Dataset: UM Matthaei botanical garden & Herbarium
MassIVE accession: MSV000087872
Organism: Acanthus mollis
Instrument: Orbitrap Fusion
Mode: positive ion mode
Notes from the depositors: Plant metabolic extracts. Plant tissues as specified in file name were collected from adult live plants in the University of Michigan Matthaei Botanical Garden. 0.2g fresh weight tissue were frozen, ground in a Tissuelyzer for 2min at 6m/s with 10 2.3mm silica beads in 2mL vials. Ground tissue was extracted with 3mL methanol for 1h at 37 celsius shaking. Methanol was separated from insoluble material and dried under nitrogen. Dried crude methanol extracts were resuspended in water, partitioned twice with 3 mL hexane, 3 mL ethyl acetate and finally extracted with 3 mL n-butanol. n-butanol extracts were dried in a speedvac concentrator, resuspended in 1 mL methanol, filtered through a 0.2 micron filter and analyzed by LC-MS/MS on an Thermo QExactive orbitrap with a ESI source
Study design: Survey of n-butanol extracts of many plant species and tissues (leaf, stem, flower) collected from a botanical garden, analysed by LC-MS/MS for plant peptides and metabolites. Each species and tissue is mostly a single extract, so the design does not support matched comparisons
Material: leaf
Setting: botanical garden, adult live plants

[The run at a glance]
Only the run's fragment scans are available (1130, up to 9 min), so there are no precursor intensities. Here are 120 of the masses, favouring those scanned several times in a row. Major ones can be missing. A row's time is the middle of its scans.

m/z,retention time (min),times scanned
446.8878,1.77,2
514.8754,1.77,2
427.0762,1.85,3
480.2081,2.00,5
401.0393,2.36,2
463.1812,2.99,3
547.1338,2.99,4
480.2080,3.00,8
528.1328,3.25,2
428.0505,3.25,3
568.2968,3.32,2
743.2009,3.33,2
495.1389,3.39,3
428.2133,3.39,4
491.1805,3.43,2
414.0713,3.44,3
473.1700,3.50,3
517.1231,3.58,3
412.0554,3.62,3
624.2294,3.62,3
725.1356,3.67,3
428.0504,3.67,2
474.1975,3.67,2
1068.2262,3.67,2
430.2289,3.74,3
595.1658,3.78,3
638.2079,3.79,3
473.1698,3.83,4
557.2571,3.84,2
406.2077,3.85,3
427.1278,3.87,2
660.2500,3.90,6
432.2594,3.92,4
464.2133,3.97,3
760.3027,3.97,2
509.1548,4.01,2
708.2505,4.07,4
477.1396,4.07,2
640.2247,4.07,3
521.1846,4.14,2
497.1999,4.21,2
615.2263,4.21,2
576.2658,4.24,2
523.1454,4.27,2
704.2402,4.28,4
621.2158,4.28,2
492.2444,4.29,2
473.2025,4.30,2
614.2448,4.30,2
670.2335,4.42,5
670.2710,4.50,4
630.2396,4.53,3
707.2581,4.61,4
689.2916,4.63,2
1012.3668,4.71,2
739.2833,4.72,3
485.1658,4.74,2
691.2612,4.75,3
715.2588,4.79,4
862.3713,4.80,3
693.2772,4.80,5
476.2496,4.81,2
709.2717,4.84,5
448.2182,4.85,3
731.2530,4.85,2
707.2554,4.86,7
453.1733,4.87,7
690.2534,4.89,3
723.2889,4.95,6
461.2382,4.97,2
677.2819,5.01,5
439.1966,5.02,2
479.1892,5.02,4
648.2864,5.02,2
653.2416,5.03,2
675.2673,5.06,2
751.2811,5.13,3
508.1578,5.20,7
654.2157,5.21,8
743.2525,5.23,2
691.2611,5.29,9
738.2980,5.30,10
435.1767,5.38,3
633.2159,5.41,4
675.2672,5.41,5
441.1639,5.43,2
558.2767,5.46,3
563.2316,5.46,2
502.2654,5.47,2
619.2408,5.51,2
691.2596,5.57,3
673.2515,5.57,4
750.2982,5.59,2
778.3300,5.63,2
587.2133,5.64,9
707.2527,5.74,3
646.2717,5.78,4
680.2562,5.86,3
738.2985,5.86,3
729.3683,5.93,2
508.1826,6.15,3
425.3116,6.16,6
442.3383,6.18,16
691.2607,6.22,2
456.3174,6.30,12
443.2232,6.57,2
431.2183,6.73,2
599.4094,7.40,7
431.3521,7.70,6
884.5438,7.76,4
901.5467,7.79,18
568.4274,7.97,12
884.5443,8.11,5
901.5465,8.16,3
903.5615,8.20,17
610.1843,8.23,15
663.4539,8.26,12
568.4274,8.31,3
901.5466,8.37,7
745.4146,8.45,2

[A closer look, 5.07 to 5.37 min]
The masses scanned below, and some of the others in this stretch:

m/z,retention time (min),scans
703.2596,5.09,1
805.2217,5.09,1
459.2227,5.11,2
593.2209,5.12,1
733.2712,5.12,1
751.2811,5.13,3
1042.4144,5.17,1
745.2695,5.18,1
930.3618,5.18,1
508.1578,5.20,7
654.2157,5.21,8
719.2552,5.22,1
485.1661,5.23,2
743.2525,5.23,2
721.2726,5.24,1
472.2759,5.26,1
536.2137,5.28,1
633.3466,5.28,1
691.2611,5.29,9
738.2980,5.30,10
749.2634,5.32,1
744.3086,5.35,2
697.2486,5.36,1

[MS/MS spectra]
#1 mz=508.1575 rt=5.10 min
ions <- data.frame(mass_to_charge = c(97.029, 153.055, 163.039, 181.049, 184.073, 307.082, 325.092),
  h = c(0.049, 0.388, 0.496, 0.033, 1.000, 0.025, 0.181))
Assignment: Small ions: 153.055 C8H9O3+. Candidate ion formulas, none certain: C20H31NO12P+ 0.24; C25H27NNaO9+ 0.10; C23H30N3O6S2+ 0.10.

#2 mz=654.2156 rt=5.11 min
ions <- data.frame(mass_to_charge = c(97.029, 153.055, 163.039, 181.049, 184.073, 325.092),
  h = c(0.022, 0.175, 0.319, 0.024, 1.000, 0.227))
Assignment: Small ions: 153.055 C8H9O3+. Candidate ion formulas, none certain: C28H36N3O15+ 0.42.

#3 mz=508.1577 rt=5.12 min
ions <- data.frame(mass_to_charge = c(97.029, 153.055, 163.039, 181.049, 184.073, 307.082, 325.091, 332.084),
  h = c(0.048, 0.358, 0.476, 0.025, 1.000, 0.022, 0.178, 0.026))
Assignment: Small ions: 153.055 C8H9O3+. Candidate ion formulas, none certain: C25H27NNaO9+ 0.17; C23H30N3O6S2+ 0.11.

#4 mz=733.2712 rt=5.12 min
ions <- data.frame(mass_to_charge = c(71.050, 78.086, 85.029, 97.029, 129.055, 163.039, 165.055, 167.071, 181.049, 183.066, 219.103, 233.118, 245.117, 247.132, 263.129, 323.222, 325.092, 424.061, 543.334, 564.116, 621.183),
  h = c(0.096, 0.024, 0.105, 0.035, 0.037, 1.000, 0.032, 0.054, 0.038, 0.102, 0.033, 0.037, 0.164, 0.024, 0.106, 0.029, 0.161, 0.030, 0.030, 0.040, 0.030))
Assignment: C36H45O16+; most likely C36H44O16 as [M+H]+. No structure assigned. (p = 0.74).
Peak assignments: 71.050 C4H7O+; 85.029 C4H5O2+; 163.039 C9H7O3+; 167.071 C9H11O3+; 183.066 C9H11O4+; 245.117 C15H17O3+; 263.129 C15H19O4+; 325.092 C15H17O8+

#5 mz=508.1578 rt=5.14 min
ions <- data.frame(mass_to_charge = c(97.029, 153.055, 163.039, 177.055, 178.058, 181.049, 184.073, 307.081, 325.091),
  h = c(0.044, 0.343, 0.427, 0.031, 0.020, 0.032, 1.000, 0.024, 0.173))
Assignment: Small ions: 153.055 C8H9O3+. Candidate ion formulas, none certain: C25H27NNaO9+ 0.27.

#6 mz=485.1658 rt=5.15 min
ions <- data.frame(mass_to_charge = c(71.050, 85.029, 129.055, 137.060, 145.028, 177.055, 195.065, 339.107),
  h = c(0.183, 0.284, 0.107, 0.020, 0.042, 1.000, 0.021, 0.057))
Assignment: Ion formula C22H29O12+; adduct and structure open. (p = 0.99).
Peak assignments: 71.050 C4H7O+; 85.029 C4H5O2+; 129.055 C6H9O3+; 145.028 C9H5O2+; 177.055 C10H9O3+; 339.107 C16H19O8+

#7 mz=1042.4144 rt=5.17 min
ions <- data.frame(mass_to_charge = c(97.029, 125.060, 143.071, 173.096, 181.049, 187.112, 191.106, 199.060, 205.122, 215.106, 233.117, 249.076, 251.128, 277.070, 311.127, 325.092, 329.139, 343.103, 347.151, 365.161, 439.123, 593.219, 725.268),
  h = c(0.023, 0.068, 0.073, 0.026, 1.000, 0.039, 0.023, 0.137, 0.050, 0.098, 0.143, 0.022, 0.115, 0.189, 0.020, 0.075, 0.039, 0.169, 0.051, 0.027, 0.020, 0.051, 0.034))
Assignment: C48H68NO24+; most likely C24H32O12 as [2M+NH4]+. No structure assigned. Another ion of the same compound would help confirm this. (p = 0.76).
Peak assignments: 125.060 C7H9O2+; 143.071 C7H11O3+; 181.049 C9H9O4+; 199.060 C9H11O5+; 205.122 C13H17O2+; 215.106 C14H15O2+; 233.117 C14H17O3+; 251.128 C14H19O4+; 277.070 C14H13O6+; 325.092 C15H17O8+; 343.103 C15H19O9+; 347.151 C19H23O6+

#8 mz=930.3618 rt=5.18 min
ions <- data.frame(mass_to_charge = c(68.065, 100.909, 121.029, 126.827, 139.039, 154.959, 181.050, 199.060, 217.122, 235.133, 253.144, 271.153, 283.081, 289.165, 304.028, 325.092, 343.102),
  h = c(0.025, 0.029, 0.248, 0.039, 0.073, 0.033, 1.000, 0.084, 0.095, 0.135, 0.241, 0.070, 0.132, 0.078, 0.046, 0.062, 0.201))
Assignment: C42H60NO22+; most likely C21H28O11 as [2M+NH4]+. No structure assigned. Another ion of the same compound would help confirm this. (p = 0.72).
Peak assignments: 121.029 C7H5O2+; 139.039 C7H7O3+; 181.050 C9H9O4+; 199.060 C9H11O5+; 217.122 C14H17O2+; 235.133 C14H19O3+; 253.144 C14H21O4+; 283.081 C13H15O7+; 289.165 C14H25O6+; 325.092 C15H17O8+

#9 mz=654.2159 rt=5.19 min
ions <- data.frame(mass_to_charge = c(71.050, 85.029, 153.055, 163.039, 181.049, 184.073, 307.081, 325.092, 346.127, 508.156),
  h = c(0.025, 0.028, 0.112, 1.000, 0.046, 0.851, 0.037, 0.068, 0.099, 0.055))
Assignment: Small ions: 153.055 C8H9O3+. Candidate ion formulas, none certain: C31H37NNaO13+ 0.18.

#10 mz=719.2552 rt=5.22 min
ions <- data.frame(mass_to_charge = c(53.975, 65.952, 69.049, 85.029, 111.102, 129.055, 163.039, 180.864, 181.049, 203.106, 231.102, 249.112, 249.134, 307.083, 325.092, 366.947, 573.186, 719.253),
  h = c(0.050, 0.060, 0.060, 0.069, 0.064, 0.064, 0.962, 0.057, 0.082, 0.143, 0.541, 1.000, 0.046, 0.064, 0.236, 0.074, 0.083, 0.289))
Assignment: Tentative composition C33H44NaO16+. This scan alone may not settle the call. (p = 0.67).
Peak assignments: 85.029 C4H5O2+; 129.055 C6H9O3+; 163.039 C9H7O3+; 181.049 C9H9O4+; 203.106 C13H15O2+; 231.102 C14H15O3+; 249.112 C14H17O4+; 249.134 C11H21O6+; 307.083 C15H15O7+; 325.092 C15H17O8+; 719.253 precursor

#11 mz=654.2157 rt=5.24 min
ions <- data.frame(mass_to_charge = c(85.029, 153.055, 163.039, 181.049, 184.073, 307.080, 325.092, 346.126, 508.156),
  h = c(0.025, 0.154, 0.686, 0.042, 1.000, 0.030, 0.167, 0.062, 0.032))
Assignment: Small ions: 153.055 C8H9O3+. Candidate ion formulas, none certain: C28H36N3O15+ 0.22.

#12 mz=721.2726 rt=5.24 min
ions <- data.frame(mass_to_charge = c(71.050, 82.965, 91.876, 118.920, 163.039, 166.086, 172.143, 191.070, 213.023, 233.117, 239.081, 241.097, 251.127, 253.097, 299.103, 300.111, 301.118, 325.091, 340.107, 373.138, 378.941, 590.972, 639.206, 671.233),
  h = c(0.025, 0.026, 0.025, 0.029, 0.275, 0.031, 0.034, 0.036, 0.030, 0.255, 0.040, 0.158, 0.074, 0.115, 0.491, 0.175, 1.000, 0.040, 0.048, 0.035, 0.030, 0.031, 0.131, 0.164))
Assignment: Tentative composition C35H45O16+. This scan alone may not settle the call. Much of the strong signal is not assigned to this ion.

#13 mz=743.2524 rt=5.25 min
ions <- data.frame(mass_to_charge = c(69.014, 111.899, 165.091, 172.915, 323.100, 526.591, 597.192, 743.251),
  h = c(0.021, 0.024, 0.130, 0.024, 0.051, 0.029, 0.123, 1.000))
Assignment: Ion formula C35H44NaO16+; adduct and structure open. This scan alone may not settle the call.

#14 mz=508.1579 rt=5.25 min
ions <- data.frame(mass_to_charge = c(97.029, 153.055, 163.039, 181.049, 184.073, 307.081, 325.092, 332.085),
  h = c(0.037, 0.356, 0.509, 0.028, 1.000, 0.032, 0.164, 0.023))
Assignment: Small ions: 153.055 C8H9O3+. Candidate ion formulas, none certain: C22H26N3O11+ 0.11; C25H25F3NO7+ 0.09.

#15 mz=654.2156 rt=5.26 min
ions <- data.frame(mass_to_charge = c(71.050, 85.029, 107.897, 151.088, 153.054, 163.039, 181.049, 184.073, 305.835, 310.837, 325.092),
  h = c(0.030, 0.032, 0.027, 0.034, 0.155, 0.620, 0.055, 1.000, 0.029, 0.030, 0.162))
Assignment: Candidate ion formulas, none certain: C28H36N3O15+ 0.26.

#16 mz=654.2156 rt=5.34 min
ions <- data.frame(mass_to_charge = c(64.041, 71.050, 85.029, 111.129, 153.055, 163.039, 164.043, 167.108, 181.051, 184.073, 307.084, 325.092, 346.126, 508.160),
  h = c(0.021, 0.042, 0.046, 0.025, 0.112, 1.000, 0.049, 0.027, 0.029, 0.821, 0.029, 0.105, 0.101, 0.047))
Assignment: Small ions: 153.055 C8H9O3+. Candidate ion formulas, none certain: C28H36N3O15+ 0.17.

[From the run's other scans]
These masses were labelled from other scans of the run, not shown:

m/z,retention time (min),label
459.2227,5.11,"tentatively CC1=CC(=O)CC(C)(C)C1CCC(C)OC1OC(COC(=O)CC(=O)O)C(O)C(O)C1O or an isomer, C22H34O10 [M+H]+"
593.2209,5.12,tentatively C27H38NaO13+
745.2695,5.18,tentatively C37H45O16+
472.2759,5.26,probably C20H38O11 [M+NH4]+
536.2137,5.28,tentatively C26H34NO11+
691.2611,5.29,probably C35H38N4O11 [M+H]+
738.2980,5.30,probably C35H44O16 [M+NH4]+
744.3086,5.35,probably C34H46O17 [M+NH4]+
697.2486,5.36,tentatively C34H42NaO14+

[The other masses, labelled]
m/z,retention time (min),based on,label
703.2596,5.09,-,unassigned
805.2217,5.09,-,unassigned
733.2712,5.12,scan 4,probably C36H44O16 [M+H]+
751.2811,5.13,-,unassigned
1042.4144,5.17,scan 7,probably C24H32O12 [2M+NH4]+
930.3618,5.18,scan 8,probably C21H28O11 [2M+NH4]+
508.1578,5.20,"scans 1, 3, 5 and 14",unassigned
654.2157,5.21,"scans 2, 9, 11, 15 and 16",unassigned
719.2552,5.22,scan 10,tentatively C33H44NaO16+
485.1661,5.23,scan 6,C22H29O12+
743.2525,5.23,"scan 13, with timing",probably [M+Na]+ of the molecule that gives 738.2980 (C35H44O16)
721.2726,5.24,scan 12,tentatively C35H45O16+ (the spectrum may be mixed)
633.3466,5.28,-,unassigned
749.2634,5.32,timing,probably [M+Na]+ of the molecule that gives 744.3086 (C34H46O17)

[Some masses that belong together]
- At 5.30 min, 2 masses probably come from one molecule, C35H44O16: 738.2980 [M+NH4]+ and 743.2525 [M+Na]+.
- At 5.35 min, 2 masses probably come from one molecule, C34H46O17: 744.3086 [M+NH4]+ and 749.2634 [M+Na]+.